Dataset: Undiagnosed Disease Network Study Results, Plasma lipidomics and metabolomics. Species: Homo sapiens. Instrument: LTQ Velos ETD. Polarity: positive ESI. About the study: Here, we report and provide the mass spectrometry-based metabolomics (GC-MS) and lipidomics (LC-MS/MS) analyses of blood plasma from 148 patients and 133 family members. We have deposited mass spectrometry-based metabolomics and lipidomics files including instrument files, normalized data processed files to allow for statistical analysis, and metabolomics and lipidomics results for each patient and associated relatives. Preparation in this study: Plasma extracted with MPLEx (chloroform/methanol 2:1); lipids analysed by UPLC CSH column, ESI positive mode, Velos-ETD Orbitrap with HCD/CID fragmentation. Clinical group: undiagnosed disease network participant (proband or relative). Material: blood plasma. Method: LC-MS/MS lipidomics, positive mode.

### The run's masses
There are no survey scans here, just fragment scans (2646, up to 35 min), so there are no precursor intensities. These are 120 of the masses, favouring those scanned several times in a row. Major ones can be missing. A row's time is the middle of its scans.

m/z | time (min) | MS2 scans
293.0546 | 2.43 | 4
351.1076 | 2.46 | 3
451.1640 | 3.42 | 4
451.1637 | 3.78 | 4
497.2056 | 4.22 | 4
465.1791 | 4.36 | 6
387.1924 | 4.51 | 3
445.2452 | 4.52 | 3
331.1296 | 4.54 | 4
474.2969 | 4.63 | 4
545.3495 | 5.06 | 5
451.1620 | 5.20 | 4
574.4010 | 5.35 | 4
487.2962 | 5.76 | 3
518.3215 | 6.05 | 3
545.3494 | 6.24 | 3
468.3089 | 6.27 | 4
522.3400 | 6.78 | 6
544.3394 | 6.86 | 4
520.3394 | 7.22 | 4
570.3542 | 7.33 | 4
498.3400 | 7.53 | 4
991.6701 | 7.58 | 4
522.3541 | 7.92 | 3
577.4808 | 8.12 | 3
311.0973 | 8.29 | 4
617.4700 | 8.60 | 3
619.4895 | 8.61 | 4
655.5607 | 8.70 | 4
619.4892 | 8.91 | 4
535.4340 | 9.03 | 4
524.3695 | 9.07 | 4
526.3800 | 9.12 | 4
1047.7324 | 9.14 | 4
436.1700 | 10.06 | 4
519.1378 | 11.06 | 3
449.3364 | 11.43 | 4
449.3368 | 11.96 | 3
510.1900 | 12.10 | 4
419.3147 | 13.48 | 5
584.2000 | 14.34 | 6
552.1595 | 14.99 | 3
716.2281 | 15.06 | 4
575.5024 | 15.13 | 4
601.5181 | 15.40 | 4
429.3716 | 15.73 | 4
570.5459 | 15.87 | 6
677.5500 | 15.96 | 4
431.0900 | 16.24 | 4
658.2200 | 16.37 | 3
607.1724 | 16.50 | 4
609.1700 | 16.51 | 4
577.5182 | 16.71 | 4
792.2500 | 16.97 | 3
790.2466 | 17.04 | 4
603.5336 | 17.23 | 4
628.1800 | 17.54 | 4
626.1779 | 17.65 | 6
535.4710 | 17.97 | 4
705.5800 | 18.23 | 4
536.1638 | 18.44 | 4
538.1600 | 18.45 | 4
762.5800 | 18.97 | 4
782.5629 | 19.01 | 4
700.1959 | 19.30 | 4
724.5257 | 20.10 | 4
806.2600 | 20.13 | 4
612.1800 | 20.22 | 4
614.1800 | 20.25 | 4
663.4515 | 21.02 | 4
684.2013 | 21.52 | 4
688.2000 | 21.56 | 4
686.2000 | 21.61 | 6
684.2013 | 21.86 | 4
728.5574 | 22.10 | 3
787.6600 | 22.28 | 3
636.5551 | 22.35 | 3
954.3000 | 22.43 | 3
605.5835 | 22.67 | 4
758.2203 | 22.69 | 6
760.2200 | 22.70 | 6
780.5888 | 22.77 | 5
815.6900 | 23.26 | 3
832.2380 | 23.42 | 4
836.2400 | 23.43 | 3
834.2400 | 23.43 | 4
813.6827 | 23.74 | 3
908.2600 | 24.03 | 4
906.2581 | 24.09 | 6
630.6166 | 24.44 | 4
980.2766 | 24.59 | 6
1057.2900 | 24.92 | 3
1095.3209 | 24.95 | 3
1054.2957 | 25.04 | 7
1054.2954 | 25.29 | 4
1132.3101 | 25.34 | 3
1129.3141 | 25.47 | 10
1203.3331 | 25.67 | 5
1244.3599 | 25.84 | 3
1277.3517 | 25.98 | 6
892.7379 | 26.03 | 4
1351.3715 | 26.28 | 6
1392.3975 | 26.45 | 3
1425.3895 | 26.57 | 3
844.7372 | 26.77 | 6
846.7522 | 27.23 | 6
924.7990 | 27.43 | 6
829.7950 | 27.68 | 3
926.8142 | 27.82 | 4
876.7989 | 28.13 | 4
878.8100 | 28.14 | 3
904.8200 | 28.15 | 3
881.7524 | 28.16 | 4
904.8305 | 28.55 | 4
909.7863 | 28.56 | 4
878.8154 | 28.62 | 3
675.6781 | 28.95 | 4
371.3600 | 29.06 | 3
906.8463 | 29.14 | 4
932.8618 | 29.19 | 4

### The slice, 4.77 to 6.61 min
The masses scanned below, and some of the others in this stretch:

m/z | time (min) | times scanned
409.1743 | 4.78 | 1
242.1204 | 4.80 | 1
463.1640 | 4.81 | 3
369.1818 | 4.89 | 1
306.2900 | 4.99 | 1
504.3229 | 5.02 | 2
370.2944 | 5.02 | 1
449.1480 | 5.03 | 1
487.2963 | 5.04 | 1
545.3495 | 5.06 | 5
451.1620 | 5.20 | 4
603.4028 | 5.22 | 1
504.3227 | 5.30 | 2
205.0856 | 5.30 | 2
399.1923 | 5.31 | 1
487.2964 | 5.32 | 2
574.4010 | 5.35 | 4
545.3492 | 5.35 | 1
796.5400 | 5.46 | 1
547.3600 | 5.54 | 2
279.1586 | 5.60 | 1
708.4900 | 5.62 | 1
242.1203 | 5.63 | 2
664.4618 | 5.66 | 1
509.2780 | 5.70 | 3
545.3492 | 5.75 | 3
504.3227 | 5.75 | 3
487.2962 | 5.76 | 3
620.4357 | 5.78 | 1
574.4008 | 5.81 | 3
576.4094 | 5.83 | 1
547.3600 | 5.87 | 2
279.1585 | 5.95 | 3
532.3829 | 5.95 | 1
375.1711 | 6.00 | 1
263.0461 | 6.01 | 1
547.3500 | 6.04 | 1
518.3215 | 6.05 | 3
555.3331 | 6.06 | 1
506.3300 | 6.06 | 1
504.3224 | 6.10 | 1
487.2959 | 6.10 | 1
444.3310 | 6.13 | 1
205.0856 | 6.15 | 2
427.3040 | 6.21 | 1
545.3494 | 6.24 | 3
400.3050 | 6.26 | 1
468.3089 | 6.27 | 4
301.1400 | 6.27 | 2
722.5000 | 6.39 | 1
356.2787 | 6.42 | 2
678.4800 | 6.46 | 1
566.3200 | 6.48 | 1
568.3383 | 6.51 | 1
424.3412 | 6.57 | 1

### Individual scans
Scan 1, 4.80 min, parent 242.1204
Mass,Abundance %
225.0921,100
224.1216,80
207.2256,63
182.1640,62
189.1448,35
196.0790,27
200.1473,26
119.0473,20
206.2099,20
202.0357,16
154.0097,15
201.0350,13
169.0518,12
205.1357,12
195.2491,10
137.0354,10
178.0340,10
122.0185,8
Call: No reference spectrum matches. Formula: undetermined. Losses from the precursor: C2H6O to 196.0790.

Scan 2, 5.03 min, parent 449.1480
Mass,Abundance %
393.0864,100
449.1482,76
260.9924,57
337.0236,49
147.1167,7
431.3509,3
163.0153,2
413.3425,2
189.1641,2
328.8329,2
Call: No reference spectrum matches. Ranked ion formulas (unconfirmed): C19H31O8P2+, score 0.33; C24H27NaO5P+, score 0.15. Losses from the precursor: C4H8 to 393.0864. Small ions: 147.1167 C11H15+.

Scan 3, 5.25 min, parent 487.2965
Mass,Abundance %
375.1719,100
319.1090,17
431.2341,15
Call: [M+H]+ of C29H43O4P; best candidate, uncertain: CC(C)(C)c1cc2c(c(C(C)(C)C)c1)OP(=O)(O)Oc1c(cc(C(C)(C)C)cc1C(C)(C)C)C2.
Peak assignments: 319.1090: C17H20O4P+ (C12H24 lost); 375.1719: C21H28O4P+ (C8H16 lost); 431.2341: C25H36O4P+ (C4H8 lost)
Candidates for C29H43O4P [M+H]+, with the chance of each: CC(C)(C)c1cc2c(c(C(C)(C)C)c1)OP(=O)(O)Oc1c(cc(C(C)(C)C)cc1C(C)(C)C)C2 (0.53); CC(C)(C)c1ccc2c(C(C)(C)C)c1Cc1c(C(C)(C)C)ccc(c1C(C)(C)C)OP(=O)(O)O2 (0.04); COP1(=O)Oc2c(cc(C(C)(C)C)cc2C(C)(C)C)-c2cc(C(C)(C)C)cc(C(C)(C)C)c2O1 (0.04); CC(C)(C)c1cc2c(c(C(C)(C)C)c1)Cc1c(cc(C(C)(C)C)cc1C(C)(C)C)OP(=O)(O)O2 (0.04); none of these (0.35)

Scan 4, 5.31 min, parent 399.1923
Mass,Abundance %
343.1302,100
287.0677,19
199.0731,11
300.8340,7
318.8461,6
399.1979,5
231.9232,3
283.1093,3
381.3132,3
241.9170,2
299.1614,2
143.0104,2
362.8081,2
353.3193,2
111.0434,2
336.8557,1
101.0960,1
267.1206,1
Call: Ion formula probably C22H27N2O5+. A better scan would help confirm this.

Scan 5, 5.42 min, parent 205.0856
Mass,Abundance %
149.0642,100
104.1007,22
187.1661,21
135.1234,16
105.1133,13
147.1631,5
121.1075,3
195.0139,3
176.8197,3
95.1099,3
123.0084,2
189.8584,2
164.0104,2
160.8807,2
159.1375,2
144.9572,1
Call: Ion formula probably C12H13O3+. A better scan would help confirm this. Much of the strong signal is not assigned to this ion.

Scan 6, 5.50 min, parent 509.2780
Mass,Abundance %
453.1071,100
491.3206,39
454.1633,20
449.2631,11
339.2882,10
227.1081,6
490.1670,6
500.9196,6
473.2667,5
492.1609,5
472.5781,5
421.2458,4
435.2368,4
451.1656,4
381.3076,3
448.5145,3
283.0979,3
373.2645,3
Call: Ion formula probably C29H43NaO4P+. This ion alone may not settle the call.

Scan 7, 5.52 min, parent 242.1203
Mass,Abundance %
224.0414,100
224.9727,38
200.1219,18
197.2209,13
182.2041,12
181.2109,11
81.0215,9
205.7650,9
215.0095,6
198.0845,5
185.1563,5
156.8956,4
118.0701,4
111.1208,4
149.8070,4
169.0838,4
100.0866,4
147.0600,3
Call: Ion formula probably C12H20NO2S+. A better scan would help confirm this. Much of the strong signal is not assigned to this ion.

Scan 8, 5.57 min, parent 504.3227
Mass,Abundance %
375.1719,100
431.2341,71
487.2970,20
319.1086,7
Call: Ion formula probably C29H47NO4P+.
Peak assignments: 319.1086: C17H20O4P+ (C12H27N lost); 375.1719: C21H28O4P+ (C8H19N lost); 431.2341: C25H36O4P+ (C4H11N lost); 487.2970: C29H44O4P+ (NH3 lost)
Candidates for C29H43O4P [M+NH4]+, with the chance of each: CC(C)(C)c1cc2c(c(C(C)(C)C)c1)OP(=O)(O)Oc1c(cc(C(C)(C)C)cc1C(C)(C)C)C2 (0.47); none of these (0.53)

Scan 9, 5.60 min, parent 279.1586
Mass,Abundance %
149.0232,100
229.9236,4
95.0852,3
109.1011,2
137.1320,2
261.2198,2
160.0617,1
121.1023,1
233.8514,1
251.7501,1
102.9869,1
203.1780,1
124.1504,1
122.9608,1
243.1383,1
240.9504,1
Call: [M+H]+ of C16H22O4; a weak lead is Dibutyl phthalate, CCCCOC(=O)c1ccccc1C(=O)OCCCC or something close to it. Class: Benzene and substituted derivatives.
Peak assignments: 149.0232: C8H5O3+ (C8H18O lost)

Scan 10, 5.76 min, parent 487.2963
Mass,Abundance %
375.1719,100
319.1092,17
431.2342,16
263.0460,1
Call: [M+H]+ of C29H43O4P; best candidate, uncertain: CC(C)(C)c1cc2c(c(C(C)(C)C)c1)OP(=O)(O)Oc1c(cc(C(C)(C)C)cc1C(C)(C)C)C2.
Peak assignments: 319.1092: C17H20O4P+ (C12H24 lost); 375.1719: C21H28O4P+ (C8H16 lost); 431.2342: C25H36O4P+ (C4H8 lost)
Candidates for C29H43O4P [M+H]+, with the chance of each: CC(C)(C)c1cc2c(c(C(C)(C)C)c1)OP(=O)(O)Oc1c(cc(C(C)(C)C)cc1C(C)(C)C)C2 (0.54); CC(C)(C)c1ccc2c(C(C)(C)C)c1Cc1c(C(C)(C)C)ccc(c1C(C)(C)C)OP(=O)(O)O2 (0.04); COP1(=O)Oc2c(cc(C(C)(C)C)cc2C(C)(C)C)-c2cc(C(C)(C)C)cc(C(C)(C)C)c2O1 (0.04); CC(C)(C)c1cc2c(c(C(C)(C)C)c1)Cc1c(cc(C(C)(C)C)cc1C(C)(C)C)OP(=O)(O)O2 (0.04); none of these (0.34)

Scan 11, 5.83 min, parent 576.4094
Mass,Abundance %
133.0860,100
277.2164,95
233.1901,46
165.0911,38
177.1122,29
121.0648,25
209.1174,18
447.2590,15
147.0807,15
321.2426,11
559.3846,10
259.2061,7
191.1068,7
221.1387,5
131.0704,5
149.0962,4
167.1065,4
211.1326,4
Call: [M+NH4]+ of C30H54O9; best candidate, uncertain: Anapoe-X-114, CC(C)(C)CC(C)(C)c1ccc(OCCOCCOCCOCCOCCOCCOCCOCCO)cc1. Class: Benzene and substituted derivatives.
Peak assignments: 121.0648: C8H9O+; 131.0704: C6H11O3+; 133.0860: C6H13O3+; 147.0807: C10H11O+; 149.0962: C10H13O+; 165.0911: C10H13O2+; 177.1122: C8H17O4+; 191.1068: C12H15O2+; 209.1174: C12H17O3+; 221.1387: C10H21O5+; 233.1901: C16H25O+; 259.2061: C18H27O+; 277.2164: C18H29O2+; 447.2590: C22H39O9+ (C8H19N lost); 559.3846: C30H55O9+ (NH3 lost)
Candidates for C30H54O9 [M+NH4]+, with the chance of each: Anapoe-X-114, CC(C)(C)CC(C)(C)c1ccc(OCCOCCOCCOCCOCCOCCOCCOCCO)cc1 (0.61); none of these (0.39)

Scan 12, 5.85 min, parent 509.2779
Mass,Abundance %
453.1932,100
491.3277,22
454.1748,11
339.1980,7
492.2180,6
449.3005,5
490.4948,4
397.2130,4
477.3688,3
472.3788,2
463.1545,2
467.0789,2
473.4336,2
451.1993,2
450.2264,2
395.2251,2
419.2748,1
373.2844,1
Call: Appears at about the same time as scan 10, and together they fit one molecule, C29H43O4P, as [M+H]+ there and [M+Na]+ here. So this ion is probably C29H43NaO4P+.

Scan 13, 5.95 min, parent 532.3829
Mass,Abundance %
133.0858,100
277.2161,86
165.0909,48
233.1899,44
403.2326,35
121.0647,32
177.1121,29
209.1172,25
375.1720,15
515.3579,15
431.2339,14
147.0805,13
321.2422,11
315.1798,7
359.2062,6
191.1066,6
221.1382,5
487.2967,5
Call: Likely CC(C)(C)CC(C)(C)c1ccc(OCCOCCOCCOCCOCCOCCOCCO)cc1 (C28H50O8, [M+NH4]+).
Peak assignments: 121.0647: C8H9O+; 147.0805: C10H11O+; 165.0909: C10H13O2+; 191.1066: C12H15O2+; 209.1172: C12H17O3+; 233.1899: C16H25O+ (*CCOc1ccc(C(C)(C)CC(C)(C)C)cc1); 277.2161: C18H29O2+ (*CCOCCOc1ccc(C(C)(C)CC(C)(C)C)cc1); 315.1798: C16H27O6+; 359.2062: C18H31O7+ (C10H23NO lost); 403.2326: C20H35O8+ (*c1ccc(OCCOCCOCCOCCOCCOCCOCCO)cc1); 515.3579: C28H51O8+ (NH3 lost)
Candidates for C28H50O8 [M+NH4]+, with the chance of each: CC(C)(C)CC(C)(C)c1ccc(OCCOCCOCCOCCOCCOCCOCCO)cc1 (0.74); none of these (0.26)

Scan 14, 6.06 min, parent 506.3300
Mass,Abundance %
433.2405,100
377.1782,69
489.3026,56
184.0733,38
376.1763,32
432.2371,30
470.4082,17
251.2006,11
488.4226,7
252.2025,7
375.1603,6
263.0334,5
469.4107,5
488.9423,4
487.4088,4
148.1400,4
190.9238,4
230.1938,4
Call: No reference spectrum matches. Ranked ion formulas (unconfirmed): C29H48NO4S+, score 0.15.

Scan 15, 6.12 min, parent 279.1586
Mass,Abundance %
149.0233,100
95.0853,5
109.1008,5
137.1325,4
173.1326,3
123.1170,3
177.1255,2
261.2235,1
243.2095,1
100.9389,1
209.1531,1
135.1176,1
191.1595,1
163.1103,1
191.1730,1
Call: [M+H]+ of C16H22O4; a weak lead is Dibutyl phthalate, CCCCOC(=O)c1ccccc1C(=O)OCCCC or something close to it.
Peak assignments: 95.0853: C7H11+ (C9H12O4 lost); 109.1008: C8H13+ (C8H10O4 lost); 149.0233: C8H5O3+ (C8H18O lost)

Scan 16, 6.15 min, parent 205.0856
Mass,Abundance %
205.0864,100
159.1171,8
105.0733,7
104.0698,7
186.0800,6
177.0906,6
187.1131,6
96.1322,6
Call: Ion formula probably C12H13O3+. A better scan would help confirm this.

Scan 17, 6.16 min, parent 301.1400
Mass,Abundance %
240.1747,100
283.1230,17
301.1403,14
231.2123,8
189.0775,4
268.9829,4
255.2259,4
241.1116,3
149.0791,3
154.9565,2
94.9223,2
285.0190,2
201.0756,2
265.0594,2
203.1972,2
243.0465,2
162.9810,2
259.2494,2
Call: Ion formula C16H22NaO4+; adduct and structure open. This ion alone may not settle the call. Much of the strong signal is not assigned to this ion.

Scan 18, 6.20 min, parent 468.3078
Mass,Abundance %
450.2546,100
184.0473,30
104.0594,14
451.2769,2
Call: Ion formula C22H47NO7P+; adduct and structure open. A better scan would help confirm this. Much of the strong signal is not assigned to this ion.

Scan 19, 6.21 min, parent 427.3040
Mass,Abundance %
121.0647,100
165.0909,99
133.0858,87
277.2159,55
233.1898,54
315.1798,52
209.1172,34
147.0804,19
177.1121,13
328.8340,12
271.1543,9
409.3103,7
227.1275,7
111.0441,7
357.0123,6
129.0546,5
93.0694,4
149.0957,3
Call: [M+H]+ of C24H42O6; best candidate, uncertain: CC(C)(C)CC(C)(C)c1ccc(OCCOCCOCCOCCOCCO)cc1.
Peak assignments: 111.0441: C6H7O2+; 121.0647: C8H9O+; 129.0546: C6H9O3+; 147.0804: C10H11O+; 165.0909: C10H13O2+; 209.1172: C12H17O3+; 227.1275: C12H19O4+; 233.1898: C16H25O+ (C8H18O5 lost); 271.1543: C14H23O5+ (C10H20O lost); 277.2159: C18H29O2+ (C6H14O4 lost); 315.1798: C16H27O6+ (C8H16 lost)
Candidates for C24H42O6 [M+H]+, with the chance of each: CC(C)(C)CC(C)(C)c1ccc(OCCOCCOCCOCCOCCO)cc1 (0.69); CCCCCC(C)(C)c1ccc(OCCOCCOCCOCCOCCO)cc1 (0.04); none of these (0.27)

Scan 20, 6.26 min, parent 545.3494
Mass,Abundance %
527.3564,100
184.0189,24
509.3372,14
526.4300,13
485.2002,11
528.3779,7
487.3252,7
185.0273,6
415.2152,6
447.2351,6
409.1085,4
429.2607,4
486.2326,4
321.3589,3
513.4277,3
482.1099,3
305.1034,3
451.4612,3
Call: Ion formula probably C31H50N2O4P+. This ion alone may not settle the call.

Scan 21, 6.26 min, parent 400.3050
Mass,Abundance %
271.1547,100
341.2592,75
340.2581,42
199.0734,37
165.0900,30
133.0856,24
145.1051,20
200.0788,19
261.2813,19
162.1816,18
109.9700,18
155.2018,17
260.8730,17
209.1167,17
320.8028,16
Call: Ion formula probably C22H42NO5+.

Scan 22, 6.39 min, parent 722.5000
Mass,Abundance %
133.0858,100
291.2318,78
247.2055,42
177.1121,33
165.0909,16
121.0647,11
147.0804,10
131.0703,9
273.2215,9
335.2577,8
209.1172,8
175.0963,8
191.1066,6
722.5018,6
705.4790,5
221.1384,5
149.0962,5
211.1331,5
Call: [M+NH4]+ of C37H68O12; a weak lead is CCCCCCCCCc1ccc(OCCOCCOCCOCCOCCOCCOCCOCCOCCOCCOCCO)cc1 or something close to it.
Peak assignments: 121.0647: C8H9O+; 131.0703: C6H11O3+; 133.0858: C6H13O3+; 147.0804: C10H11O+; 149.0962: C10H13O+; 165.0909: C10H13O2+; 175.0963: C8H15O4+; 177.1121: C8H17O4+; 191.1066: C12H15O2+; 209.1172: C12H17O3+; 211.1331: C12H19O3+; 221.1384: C10H21O5+; 247.2055: C17H27O+; 273.2215: C19H29O+; 291.2318: C19H31O2+; 335.2577: C21H35O3+; 705.4790: C37H69O12+ (NH3 lost); 722.5018: C37H72NO12+ (precursor)
Candidates for C37H68O12 [M+NH4]+, with the chance of each: CCCCCCCCCc1ccc(OCCOCCOCCOCCOCCOCCOCCOCCOCCOCCOCCO)cc1 (0.39); CCCCCCC(C)(C)c1ccc(OCCOCCOCCOCCOCCOCCOCCOCCOCCOCCOCCO)cc1 (0.05); CCC(C)CCC(CC)c1ccc(OCCOCCOCCOCCOCCOCCOCCOCCOCCOCCOCCO)cc1 (0.05); CCCCCC(C)(CC)c1ccc(OCCOCCOCCOCCOCCOCCOCCOCCOCCOCCOCCO)cc1 (0.04); none of these (0.47)

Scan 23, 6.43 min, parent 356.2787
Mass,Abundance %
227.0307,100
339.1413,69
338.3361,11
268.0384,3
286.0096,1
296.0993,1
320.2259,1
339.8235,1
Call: Ion formula probably C20H38NO4+. Much of the strong signal is not assigned to this ion.

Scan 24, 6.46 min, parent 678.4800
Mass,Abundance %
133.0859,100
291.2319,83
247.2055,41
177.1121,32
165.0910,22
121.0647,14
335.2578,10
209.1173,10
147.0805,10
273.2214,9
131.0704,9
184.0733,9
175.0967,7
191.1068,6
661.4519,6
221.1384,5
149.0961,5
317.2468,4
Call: [M+NH4]+ of C35H64O11; a weak lead is CCCCCCCCCc1ccc(OCCOCCOCCOCCOCCOCCOCCOCCOCCOCCO)cc1 or something close to it. Class: Phenol ethers.
Peak assignments: 121.0647: C8H9O+; 131.0704: C6H11O3+; 133.0859: C6H13O3+; 147.0805: C10H11O+; 149.0961: C10H13O+; 165.0910: C10H13O2+; 175.0967: C8H15O4+; 177.1121: C8H17O4+; 191.1068: C12H15O2+; 209.1173: C12H17O3+; 221.1384: C10H21O5+; 247.2055: C17H27O+; 273.2214: C19H29O+; 291.2319: C19H31O2+; 317.2468: C21H33O2+; 335.2578: C21H35O3+; 661.4519: C35H65O11+ (NH3 lost)
Candidates for C35H64O11 [M+NH4]+, with the chance of each: CCCCCCCCCc1ccc(OCCOCCOCCOCCOCCOCCOCCOCCOCCOCCO)cc1 (0.34); CC(C)CC(C)CC(C)c1ccc(OCCOCCOCCOCCOCCOCCOCCOCCOCCOCCO)cc1 (0.06); CCC(C)CCC(CC)c1ccc(OCCOCCOCCOCCOCCOCCOCCOCCOCCOCCO)cc1 (0.06); CCCCCCC(C)(C)c1ccc(OCCOCCOCCOCCOCCOCCOCCOCCOCCOCCO)cc1 (0.04); CC(C)CCCCCCc1ccc(OCCOCCOCCOCCOCCOCCOCCOCCOCCOCCO)cc1 (0.03); none of these (0.47)

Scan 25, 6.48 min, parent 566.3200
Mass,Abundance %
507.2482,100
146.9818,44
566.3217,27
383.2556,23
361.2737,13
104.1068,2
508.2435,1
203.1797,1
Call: Likely the lipid LPC 20:4 (C28H50NO7P, [M+Na]+).
Peak assignments: 146.9818: C2H5NaO4P+; 361.2737: C23H37O3+; 507.2482: C25H41NaO7P+ (C3H9N lost); 566.3217: C28H50NNaO7P+ (precursor)

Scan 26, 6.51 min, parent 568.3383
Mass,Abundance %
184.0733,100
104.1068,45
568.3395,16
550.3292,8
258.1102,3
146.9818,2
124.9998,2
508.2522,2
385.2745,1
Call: Likely the lipid LPC 22:6 (C30H50NO7P, [M+H]+).
Peak assignments: 104.1068: C5H14NO+; 184.0733: C5H15NO4P+; 550.3292: C30H49NO6P+ (H2O lost); 568.3395: C30H51NO7P+ (precursor)

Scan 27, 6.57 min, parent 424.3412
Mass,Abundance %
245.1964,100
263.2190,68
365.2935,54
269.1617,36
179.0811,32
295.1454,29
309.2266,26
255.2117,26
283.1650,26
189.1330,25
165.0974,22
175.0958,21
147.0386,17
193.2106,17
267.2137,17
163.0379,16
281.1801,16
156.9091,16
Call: Ion formula probably C25H46NO4+. A better scan would help confirm this.

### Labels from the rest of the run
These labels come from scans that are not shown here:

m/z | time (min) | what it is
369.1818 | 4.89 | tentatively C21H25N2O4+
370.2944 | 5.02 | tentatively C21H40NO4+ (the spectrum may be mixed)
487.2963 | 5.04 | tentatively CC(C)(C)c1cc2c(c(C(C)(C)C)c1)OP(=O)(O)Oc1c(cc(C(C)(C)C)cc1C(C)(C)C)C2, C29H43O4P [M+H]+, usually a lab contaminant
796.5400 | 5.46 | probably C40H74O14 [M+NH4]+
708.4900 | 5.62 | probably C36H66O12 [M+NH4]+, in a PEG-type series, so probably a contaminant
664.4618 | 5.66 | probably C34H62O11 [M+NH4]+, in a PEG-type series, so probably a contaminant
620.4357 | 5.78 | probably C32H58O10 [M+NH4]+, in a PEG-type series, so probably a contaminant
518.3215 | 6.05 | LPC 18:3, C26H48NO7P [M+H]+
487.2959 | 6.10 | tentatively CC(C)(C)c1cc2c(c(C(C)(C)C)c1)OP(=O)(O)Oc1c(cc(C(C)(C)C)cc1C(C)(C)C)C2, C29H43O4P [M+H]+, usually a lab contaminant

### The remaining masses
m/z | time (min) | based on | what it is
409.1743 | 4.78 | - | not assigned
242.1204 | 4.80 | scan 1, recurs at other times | not assigned (perhaps background, or a peak's tail)
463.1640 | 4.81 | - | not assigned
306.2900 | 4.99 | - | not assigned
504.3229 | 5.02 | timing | probably [M+NH4]+ of the molecule that gives 487.2963 (C29H43O4P), usually a lab contaminant
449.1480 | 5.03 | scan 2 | not assigned
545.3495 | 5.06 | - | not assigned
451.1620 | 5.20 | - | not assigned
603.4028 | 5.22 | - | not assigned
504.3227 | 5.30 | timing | probably [M+NH4]+ of the molecule that gives 487.2964 (C29H43O4P), usually a lab contaminant
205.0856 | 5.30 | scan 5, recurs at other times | tentatively C12H13O3+ (the spectrum may be mixed) (perhaps background, or a peak's tail)
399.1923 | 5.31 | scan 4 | tentatively C22H27N2O5+
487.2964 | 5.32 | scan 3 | tentatively CC(C)(C)c1cc2c(c(C(C)(C)C)c1)OP(=O)(O)Oc1c(cc(C(C)(C)C)cc1C(C)(C)C)C2, C29H43O4P [M+H]+, usually a lab contaminant
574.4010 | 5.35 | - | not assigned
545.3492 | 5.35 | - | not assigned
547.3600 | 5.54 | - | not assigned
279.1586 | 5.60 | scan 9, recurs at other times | tentatively Dibutyl phthalate or an isomer, C16H22O4 [M+H]+, usually a lab contaminant (perhaps background, or a peak's tail)
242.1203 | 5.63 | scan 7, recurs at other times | tentatively C12H20NO2S+ (the spectrum may be mixed) (perhaps background, or a peak's tail)
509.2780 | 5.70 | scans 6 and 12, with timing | probably [M+Na]+ of the molecule that gives 487.2962 (C29H43O4P), usually a lab contaminant
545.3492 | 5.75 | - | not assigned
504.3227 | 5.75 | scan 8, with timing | probably [M+NH4]+ of the molecule that gives 487.2962 (C29H43O4P), usually a lab contaminant
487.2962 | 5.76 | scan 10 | tentatively CC(C)(C)c1cc2c(c(C(C)(C)C)c1)OP(=O)(O)Oc1c(cc(C(C)(C)C)cc1C(C)(C)C)C2, C29H43O4P [M+H]+, usually a lab contaminant
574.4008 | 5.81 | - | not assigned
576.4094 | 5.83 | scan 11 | tentatively Anapoe-X-114, C30H54O9 [M+NH4]+, usually a lab contaminant
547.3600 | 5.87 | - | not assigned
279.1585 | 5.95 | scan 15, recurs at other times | tentatively Dibutyl phthalate or an isomer, C16H22O4 [M+H]+, usually a lab contaminant (perhaps background, or a peak's tail)
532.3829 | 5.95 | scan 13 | likely CC(C)(C)CC(C)(C)c1ccc(OCCOCCOCCOCCOCCOCCOCCO)cc1, C28H50O8 [M+NH4]+, usually a lab contaminant
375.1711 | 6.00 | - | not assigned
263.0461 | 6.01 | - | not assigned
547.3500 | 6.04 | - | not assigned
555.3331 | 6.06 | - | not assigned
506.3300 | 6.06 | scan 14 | not assigned
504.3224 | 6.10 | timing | probably [M+NH4]+ of the molecule that gives 487.2959 (C29H43O4P), usually a lab contaminant
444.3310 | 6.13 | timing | probably [M+NH4]+ of the molecule that gives 427.3040 (tentatively CC(C)(C)CC(C)(C)c1ccc(OCCOCCOCCOCCOCCO)cc1), usually a lab contaminant
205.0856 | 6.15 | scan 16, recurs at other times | tentatively C12H13O3+ (perhaps background, or a peak's tail)
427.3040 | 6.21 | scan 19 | tentatively CC(C)(C)CC(C)(C)c1ccc(OCCOCCOCCOCCOCCO)cc1, C24H42O6 [M+H]+, usually a lab contaminant
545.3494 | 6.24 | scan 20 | tentatively C31H50N2O4P+
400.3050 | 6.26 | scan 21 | tentatively C22H42NO5+
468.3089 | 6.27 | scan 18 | probably C22H47NO7P+ (the spectrum may be mixed)
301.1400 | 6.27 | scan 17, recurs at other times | probably C16H22NaO4+ (the spectrum may be mixed) (perhaps background, or a peak's tail)
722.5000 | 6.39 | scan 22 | tentatively CCCCCCCCCc1ccc(OCCOCCOCCOCCOCCOCCOCCOCCOCCOCCOCCO)cc1 or an isomer, C37H68O12 [M+NH4]+, usually a lab contaminant
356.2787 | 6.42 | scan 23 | tentatively C20H38NO4+ (the spectrum may be mixed)
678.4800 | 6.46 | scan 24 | tentatively CCCCCCCCCc1ccc(OCCOCCOCCOCCOCCOCCOCCOCCOCCOCCO)cc1 or an isomer, C35H64O11 [M+NH4]+, usually a lab contaminant
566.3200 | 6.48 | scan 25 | likely LPC 20:4, C28H50NO7P [M+Na]+
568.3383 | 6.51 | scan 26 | likely LPC 22:6, C30H50NO7P [M+H]+
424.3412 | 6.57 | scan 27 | tentatively C25H46NO4+

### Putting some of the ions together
- At 5.04 min, 2 masses probably come from one molecule, tentatively CC(C)(C)c1cc2c(c(C(C)(C)C)c1)OP(=O)(O)Oc1c(cc(C(C)(C)C)cc1C(C)(C)C)C2 (C29H43O4P), usually a lab contaminant: 487.2963 [M+H]+ and 504.3229 [M+NH4]+.
- At 5.32 min, 2 masses probably come from one molecule, tentatively CC(C)(C)c1cc2c(c(C(C)(C)C)c1)OP(=O)(O)Oc1c(cc(C(C)(C)C)cc1C(C)(C)C)C2 (C29H43O4P), usually a lab contaminant: 487.2964 [M+H]+ and 504.3227 [M+NH4]+.
- At 5.76 min, 3 masses probably come from one molecule, tentatively CC(C)(C)c1cc2c(c(C(C)(C)C)c1)OP(=O)(O)Oc1c(cc(C(C)(C)C)cc1C(C)(C)C)C2 (C29H43O4P), usually a lab contaminant: 487.2962 [M+H]+, 509.2780 [M+Na]+ and 504.3227 [M+NH4]+.
- At 6.10 min, 2 masses probably come from one molecule, tentatively CC(C)(C)c1cc2c(c(C(C)(C)C)c1)OP(=O)(O)Oc1c(cc(C(C)(C)C)cc1C(C)(C)C)C2 (C29H43O4P), usually a lab contaminant: 487.2959 [M+H]+ and 504.3224 [M+NH4]+.
- At 6.21 min, 2 masses probably come from one molecule, tentatively CC(C)(C)CC(C)(C)c1ccc(OCCOCCOCCOCCOCCO)cc1 (C24H42O6), usually a lab contaminant: 427.3040 [M+H]+ and 444.3310 [M+NH4]+.